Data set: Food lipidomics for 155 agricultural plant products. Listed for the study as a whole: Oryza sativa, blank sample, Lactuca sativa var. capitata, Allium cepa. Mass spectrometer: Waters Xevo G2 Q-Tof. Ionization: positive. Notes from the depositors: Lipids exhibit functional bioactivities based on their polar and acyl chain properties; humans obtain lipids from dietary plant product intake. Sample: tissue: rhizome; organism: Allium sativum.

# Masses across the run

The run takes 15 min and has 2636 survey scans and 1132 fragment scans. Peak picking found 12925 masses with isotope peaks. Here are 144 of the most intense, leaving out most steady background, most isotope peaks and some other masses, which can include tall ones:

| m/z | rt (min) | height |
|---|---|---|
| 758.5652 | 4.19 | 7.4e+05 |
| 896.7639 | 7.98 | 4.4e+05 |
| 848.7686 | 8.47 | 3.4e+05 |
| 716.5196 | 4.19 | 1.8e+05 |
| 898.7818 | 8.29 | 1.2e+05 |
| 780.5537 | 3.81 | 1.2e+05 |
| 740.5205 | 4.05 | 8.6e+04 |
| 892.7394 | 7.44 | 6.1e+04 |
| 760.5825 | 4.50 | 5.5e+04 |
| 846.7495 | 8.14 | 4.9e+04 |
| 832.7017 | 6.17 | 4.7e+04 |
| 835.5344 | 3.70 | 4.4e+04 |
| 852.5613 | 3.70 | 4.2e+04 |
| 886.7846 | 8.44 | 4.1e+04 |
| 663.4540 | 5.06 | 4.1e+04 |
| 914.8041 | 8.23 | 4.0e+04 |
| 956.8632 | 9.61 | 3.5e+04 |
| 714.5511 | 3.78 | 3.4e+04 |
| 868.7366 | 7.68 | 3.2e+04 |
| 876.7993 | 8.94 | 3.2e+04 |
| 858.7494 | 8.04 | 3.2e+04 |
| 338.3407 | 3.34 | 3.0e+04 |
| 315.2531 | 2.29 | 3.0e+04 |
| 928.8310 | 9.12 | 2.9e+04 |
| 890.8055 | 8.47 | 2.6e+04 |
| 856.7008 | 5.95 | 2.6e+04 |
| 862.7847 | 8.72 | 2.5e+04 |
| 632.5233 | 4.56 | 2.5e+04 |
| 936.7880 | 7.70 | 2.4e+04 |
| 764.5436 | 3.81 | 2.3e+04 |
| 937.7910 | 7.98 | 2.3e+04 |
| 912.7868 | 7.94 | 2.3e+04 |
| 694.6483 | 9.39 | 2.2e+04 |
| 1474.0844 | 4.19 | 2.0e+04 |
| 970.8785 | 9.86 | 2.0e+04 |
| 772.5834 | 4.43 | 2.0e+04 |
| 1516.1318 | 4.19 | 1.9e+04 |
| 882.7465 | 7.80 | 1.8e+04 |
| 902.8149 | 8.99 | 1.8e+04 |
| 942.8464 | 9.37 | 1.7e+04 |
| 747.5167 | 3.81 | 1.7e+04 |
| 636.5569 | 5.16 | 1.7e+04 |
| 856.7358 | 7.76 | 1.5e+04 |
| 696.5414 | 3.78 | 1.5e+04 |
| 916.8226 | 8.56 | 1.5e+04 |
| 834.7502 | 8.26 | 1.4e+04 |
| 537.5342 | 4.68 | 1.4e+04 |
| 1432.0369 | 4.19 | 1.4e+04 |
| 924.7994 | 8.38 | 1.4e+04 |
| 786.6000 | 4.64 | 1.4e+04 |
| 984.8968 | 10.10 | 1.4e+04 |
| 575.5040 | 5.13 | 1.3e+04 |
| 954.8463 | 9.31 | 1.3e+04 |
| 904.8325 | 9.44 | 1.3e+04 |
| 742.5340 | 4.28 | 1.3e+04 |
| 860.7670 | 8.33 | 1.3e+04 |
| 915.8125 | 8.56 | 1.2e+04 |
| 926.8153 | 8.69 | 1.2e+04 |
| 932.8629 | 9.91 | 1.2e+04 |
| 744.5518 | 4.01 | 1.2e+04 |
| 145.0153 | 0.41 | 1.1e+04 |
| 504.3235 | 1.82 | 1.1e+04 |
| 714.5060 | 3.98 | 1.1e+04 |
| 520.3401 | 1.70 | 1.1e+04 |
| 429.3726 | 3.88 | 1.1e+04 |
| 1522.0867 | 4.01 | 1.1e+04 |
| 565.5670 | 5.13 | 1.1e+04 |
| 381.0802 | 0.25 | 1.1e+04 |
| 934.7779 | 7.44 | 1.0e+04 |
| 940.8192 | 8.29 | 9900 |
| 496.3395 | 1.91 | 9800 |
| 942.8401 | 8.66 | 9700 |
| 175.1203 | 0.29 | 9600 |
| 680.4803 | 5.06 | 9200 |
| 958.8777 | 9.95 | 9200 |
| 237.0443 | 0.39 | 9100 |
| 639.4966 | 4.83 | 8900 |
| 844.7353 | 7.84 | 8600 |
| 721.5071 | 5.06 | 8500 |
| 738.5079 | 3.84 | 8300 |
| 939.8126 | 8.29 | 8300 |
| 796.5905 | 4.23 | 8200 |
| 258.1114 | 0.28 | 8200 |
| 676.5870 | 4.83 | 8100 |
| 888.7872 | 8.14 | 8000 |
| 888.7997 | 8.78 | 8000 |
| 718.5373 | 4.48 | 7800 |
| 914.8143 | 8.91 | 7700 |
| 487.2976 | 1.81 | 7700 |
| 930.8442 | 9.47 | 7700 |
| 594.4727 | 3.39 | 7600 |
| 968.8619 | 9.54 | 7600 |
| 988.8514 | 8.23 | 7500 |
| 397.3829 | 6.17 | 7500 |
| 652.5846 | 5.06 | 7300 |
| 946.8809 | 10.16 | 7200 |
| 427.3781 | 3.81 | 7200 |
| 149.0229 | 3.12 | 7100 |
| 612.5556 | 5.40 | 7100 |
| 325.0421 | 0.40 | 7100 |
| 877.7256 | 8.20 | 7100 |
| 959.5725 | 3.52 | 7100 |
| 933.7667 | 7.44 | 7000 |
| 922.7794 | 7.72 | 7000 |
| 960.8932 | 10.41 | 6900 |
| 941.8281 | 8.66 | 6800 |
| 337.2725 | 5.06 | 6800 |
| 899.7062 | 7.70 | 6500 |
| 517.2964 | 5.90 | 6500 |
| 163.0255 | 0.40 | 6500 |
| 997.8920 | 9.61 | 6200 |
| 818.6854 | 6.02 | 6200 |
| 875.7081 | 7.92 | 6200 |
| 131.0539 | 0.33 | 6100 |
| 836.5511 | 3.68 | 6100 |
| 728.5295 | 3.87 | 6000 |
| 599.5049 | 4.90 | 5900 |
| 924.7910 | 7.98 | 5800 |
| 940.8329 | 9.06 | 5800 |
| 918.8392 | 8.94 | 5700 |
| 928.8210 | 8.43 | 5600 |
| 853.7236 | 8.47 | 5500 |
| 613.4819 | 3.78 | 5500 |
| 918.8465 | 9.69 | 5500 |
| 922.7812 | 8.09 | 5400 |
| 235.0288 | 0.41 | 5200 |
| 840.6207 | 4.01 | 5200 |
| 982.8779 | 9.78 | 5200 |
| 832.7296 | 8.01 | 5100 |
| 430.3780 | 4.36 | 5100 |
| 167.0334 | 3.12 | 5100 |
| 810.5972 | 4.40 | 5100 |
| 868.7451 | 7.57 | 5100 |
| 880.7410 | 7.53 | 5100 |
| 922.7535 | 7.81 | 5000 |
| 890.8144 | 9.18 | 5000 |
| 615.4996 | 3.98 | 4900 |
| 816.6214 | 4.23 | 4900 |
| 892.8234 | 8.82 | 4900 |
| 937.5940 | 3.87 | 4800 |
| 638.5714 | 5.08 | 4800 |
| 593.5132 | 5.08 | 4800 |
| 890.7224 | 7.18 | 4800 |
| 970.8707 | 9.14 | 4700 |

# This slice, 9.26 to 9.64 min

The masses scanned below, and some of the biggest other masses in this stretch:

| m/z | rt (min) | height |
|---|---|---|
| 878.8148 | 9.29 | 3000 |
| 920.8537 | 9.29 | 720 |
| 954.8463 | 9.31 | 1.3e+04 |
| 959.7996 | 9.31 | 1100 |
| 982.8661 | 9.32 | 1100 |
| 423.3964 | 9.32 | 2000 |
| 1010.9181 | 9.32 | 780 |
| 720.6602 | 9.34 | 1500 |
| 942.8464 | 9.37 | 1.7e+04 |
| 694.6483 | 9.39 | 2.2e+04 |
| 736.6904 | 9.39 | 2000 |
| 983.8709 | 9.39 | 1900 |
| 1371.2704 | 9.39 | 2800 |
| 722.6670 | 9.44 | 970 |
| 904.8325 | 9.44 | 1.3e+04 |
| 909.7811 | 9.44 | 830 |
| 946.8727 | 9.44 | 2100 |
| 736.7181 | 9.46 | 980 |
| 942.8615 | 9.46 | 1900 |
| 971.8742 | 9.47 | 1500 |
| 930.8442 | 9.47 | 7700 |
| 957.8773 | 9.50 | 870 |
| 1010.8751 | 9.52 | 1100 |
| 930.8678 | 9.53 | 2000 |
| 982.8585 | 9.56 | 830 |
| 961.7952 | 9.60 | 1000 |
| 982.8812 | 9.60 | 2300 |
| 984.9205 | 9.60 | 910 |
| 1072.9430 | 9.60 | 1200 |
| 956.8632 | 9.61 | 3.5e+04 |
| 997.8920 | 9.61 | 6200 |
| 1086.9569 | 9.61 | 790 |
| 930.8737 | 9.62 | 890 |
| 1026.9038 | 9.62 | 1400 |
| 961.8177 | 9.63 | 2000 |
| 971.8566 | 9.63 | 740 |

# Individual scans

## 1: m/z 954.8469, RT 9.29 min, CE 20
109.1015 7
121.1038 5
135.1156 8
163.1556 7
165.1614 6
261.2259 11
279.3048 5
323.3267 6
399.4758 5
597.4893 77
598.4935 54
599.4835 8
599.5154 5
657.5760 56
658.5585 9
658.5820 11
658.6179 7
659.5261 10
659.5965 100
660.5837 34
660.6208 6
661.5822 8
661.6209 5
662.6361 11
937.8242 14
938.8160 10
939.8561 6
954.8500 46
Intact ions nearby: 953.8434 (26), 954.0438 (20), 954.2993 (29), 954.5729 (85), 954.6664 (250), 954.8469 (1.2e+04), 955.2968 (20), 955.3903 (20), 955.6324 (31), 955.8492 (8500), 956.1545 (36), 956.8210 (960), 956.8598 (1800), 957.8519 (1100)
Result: Assigned product ions: 938.8160 C60H108NO6+, 937.8242 C61H109O6+, 659.5965 C43H79O4+, 659.5261 C41H71O6+, 658.6179 C43H80NO3+, 597.4893 C39H65O4+. [M+NH4]+ of TG 58:5, C61H108O6 (rule-based lipid annotation).

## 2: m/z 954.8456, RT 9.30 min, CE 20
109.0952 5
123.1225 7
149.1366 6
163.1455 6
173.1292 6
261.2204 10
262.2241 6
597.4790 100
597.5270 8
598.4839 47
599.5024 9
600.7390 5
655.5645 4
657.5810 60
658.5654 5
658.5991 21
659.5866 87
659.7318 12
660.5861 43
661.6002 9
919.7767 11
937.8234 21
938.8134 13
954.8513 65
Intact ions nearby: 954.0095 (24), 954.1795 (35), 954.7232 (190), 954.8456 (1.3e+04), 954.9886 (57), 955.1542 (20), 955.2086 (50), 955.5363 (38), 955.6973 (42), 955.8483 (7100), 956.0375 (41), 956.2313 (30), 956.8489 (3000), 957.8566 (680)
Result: The ion is C61H112NO6+. Class: Glycerolipids.

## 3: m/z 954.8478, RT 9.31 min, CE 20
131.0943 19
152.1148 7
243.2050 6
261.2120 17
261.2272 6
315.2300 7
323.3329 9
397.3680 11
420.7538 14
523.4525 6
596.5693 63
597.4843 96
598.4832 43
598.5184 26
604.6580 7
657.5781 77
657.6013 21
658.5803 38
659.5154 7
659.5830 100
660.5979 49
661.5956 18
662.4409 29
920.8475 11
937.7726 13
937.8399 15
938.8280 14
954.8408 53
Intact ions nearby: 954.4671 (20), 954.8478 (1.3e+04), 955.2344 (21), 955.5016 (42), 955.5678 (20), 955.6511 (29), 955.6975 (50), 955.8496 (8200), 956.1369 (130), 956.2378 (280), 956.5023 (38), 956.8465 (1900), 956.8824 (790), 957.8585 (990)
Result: The ion is C61H112NO6+. Class: Glycerolipids.

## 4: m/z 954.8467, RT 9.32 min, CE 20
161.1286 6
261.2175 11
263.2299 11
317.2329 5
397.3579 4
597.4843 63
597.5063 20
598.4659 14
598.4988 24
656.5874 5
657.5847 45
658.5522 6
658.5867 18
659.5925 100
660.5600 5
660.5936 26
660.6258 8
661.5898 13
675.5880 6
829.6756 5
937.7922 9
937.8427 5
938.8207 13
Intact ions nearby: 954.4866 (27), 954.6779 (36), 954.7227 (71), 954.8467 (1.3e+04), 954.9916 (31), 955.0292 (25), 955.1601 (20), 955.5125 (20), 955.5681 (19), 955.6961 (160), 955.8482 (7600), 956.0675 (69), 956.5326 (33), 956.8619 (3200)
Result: The ion is C61H112NO6+. Class: Glycerolipids.

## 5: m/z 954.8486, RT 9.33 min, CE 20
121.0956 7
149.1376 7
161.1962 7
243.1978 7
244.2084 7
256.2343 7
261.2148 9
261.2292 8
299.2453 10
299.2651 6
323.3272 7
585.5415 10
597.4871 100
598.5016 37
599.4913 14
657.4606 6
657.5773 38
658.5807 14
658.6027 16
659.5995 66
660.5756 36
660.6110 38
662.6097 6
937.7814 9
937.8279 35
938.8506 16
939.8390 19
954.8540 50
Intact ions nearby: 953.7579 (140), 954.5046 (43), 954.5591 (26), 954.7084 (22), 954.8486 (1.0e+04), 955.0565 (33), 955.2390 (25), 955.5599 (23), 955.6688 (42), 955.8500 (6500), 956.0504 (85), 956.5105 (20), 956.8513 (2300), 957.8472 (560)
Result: The ion is C61H112NO6+. Class: Glycerolipids.

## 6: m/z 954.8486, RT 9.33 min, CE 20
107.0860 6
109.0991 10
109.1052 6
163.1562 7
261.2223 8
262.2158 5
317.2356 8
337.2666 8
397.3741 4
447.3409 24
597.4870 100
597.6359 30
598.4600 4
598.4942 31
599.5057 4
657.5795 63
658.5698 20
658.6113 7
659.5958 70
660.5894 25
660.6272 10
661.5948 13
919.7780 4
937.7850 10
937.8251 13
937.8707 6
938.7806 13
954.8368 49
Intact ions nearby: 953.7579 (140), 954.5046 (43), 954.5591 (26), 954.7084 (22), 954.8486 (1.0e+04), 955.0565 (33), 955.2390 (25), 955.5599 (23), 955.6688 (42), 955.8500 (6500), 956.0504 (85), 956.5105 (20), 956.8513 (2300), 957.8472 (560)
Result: The ion is C61H112NO6+. Class: Glycerolipids.

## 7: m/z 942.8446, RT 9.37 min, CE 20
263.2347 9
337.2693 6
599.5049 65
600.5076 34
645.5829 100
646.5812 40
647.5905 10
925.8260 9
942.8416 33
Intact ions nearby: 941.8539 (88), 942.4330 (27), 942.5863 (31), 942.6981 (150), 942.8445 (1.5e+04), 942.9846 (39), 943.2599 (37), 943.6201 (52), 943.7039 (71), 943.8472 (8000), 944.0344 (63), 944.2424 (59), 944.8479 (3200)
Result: Peaks explained: 925.8260 C60H109O6+, 646.5812 C41H76NO4+, 645.5829 C42H77O4+, 599.5049 C39H67O4+. The ion is C60H112NO6+. Class: Glycerolipids.

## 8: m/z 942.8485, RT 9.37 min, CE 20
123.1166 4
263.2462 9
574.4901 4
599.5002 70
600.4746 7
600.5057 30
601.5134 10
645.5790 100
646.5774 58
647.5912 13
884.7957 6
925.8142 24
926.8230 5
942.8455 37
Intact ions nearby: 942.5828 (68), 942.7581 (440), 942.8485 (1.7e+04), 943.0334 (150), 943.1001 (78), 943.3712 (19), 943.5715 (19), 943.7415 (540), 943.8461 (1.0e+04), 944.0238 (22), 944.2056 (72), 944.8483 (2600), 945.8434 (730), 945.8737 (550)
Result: The ion is C60H112NO6+. Class: Glycerolipids.

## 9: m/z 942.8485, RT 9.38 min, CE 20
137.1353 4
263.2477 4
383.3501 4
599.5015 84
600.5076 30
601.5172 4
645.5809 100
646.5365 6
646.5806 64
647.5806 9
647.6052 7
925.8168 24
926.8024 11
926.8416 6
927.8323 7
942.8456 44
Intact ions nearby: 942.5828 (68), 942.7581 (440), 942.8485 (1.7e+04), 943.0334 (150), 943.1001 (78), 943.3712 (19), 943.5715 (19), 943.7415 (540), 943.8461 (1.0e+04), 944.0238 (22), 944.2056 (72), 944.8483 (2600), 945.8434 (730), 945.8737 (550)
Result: The ion is C60H112NO6+. Class: Glycerolipids.

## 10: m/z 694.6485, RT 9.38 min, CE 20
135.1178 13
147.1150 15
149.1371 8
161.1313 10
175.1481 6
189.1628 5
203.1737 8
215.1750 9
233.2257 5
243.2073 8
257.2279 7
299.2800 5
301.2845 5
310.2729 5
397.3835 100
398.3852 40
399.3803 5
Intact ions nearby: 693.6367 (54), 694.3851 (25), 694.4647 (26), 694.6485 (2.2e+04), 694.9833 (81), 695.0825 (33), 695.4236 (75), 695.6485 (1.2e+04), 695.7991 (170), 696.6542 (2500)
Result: SE 29:1/18:2, CCCCCC=CCC=CCCCCCCCC(=O)OC1CCC2(C)C(=CCC3C2CCC2(C)C(C(C)CCC(CC)C(C)C)CCC32)C1 or a close isomer (C47H80O2, [M+NH4]+). Class: Steroids and steroid derivatives.
Structure candidates for C47H80O2 [M+NH4]+, most likely first:
0.50 SE 29:1/18:2, CCCCCC=CCC=CCCCCCCCC(=O)OC1CCC2(C)C(=CCC3C2CCC2(C)C(C(C)CCC(CC)C(C)C)CCC32)C1
0.50 none of these

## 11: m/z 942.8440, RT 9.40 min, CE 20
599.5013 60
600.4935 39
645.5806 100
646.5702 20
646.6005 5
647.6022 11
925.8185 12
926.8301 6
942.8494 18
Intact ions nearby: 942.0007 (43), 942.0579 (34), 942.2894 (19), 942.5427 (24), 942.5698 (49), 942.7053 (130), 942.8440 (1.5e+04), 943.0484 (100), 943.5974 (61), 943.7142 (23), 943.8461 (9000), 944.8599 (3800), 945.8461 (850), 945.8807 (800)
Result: Lipid: TG 57:4 (C60H108O6, [M+NH4]+).

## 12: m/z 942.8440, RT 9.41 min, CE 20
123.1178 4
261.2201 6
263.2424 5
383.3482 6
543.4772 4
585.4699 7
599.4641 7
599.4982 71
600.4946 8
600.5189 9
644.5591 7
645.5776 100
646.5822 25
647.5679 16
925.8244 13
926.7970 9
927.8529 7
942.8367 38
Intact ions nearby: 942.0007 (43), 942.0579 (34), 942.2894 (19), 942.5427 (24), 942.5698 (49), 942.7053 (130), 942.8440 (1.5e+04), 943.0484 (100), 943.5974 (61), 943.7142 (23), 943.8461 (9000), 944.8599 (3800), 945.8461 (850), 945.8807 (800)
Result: Level 3: TG 57:4 | C60H108O6 | [M+NH4]+.

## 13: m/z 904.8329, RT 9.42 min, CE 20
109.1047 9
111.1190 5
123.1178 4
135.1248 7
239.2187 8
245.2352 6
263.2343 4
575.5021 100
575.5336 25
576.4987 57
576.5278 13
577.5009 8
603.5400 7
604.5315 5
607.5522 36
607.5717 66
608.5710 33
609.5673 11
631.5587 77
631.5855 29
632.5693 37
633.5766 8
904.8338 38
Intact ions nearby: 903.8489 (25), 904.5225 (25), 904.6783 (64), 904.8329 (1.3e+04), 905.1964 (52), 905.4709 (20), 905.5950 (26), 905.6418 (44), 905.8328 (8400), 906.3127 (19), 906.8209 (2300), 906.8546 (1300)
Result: The ion is C57H110NO6+. Class: Glycerolipids.

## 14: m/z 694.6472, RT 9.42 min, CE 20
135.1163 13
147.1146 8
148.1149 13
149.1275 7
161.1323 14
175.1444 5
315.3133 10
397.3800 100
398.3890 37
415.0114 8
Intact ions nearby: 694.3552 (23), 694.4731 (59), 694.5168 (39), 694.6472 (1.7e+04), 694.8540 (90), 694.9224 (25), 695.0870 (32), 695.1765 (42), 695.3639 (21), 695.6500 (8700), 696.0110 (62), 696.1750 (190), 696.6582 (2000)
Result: Fragment formulas: 397.3800 C29H49+, 161.1323 C12H17+. SE 29:1/18:2, CCCCCC=CCC=CCCCCCCCC(=O)OC1CCC2(C)C(=CCC3C2CCC2(C)C(C(C)CCC(CC)C(C)C)CCC32)C1 or a close isomer (C47H80O2, [M+NH4]+). Class: Steroids and steroid derivatives.
Structure candidates for C47H80O2 [M+NH4]+, most likely first:
0.50 SE 29:1/18:2, CCCCCC=CCC=CCCCCCCCC(=O)OC1CCC2(C)C(=CCC3C2CCC2(C)C(C(C)CCC(CC)C(C)C)CCC32)C1
0.50 none of these

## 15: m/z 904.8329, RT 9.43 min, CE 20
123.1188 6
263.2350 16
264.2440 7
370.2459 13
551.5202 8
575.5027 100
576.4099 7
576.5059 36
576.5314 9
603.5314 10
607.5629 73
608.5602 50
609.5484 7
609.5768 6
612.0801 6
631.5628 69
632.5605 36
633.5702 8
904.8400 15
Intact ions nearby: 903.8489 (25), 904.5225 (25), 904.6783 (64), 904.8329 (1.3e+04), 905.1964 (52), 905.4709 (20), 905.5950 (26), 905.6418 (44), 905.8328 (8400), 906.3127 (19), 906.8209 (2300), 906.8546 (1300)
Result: Fragments: 632.5605 C40H74NO4+, 631.5628 C41H75O4+, 608.5602 C38H74NO4+, 607.5629 C39H75O4+, 575.5027 C37H67O4+, 263.2350 C18H31O+. The ion is C57H110NO6+. Class: Glycerolipids.

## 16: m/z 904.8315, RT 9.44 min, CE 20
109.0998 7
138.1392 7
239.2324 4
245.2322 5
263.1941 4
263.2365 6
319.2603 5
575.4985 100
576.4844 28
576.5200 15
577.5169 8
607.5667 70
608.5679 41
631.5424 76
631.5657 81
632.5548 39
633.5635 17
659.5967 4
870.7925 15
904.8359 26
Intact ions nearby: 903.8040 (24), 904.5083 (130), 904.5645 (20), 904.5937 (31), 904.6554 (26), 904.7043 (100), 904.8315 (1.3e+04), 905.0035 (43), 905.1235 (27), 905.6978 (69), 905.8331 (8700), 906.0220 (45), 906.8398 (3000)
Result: Lipid: TG 54:2 (C57H106O6, [M+NH4]+).

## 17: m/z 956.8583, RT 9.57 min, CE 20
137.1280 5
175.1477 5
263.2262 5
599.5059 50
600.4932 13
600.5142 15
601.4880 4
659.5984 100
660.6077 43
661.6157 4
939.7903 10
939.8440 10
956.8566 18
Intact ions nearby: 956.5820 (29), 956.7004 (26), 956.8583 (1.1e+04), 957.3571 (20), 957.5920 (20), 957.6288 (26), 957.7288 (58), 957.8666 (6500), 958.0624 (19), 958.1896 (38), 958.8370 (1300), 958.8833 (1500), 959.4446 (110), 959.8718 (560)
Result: Lipid: TG 58:4 (C61H110O6, [M+NH4]+).

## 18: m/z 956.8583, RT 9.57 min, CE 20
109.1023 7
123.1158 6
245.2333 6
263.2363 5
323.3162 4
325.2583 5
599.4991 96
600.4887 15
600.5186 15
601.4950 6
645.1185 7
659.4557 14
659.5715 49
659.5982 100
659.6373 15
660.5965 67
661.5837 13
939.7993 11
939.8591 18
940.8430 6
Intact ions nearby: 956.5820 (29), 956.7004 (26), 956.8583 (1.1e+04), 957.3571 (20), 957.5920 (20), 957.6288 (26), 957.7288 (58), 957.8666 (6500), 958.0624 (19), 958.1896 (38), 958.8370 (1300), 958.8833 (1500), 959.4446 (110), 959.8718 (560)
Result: The ion is C61H114NO6+. Class: Glycerolipids.

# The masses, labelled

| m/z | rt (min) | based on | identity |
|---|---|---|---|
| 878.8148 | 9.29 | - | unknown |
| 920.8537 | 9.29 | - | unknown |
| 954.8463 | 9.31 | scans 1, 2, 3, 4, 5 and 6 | TG 58:5, C61H108O6 [M+NH4]+ |
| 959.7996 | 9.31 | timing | probably [M+Na]+ of the molecule that gives 954.8463 (TG 58:5) |
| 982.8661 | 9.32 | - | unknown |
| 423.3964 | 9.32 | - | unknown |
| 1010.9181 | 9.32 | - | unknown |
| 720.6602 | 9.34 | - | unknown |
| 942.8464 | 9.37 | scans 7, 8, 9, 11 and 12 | TG 57:4, C60H108O6 [M+NH4]+ |
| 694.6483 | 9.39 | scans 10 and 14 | SE 29:1/18:2 or an isomer, C47H80O2 [M+NH4]+ |
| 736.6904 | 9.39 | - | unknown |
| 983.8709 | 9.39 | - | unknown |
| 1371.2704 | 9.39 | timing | probably [2M+NH4]+ of the molecule that gives 694.6483 (SE 29:1/18:2 or an isomer) |
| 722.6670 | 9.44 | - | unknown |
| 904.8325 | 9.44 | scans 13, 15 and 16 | TG 54:2, C57H106O6 [M+NH4]+ |
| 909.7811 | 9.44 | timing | probably [M+Na]+ of the molecule that gives 904.8325 (TG 54:2) |
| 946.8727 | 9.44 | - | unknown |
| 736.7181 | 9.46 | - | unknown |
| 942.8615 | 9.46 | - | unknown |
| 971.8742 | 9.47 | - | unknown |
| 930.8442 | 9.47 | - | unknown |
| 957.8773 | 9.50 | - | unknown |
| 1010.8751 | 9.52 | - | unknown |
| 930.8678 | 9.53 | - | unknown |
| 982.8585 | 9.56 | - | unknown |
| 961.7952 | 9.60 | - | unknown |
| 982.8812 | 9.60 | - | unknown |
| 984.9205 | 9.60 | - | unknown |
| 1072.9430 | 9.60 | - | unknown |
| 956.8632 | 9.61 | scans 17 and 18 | TG 58:4, C61H110O6 [M+NH4]+ |
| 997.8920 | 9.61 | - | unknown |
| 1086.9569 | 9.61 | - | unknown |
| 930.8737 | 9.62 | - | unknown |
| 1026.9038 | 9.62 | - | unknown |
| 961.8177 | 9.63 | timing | probably [M+Na]+ of the molecule that gives 956.8632 (TG 58:4) |
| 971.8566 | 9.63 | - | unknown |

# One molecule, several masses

- At 9.31 min, 2 masses probably come from one molecule, TG 58:5 (C61H108O6): 954.8463 [M+NH4]+ and 959.7996 [M+Na]+.
- At 9.39 min, 2 masses probably come from one molecule, SE 29:1/18:2 or an isomer (C47H80O2): 694.6483 [M+NH4]+ and 1371.2704 [2M+NH4]+.
- At 9.44 min, 2 masses probably come from one molecule, TG 54:2 (C57H106O6): 904.8325 [M+NH4]+ and 909.7811 [M+Na]+.
- At 9.61 min, 2 masses probably come from one molecule, TG 58:4 (C61H110O6): 956.8632 [M+NH4]+ and 961.8177 [M+Na]+.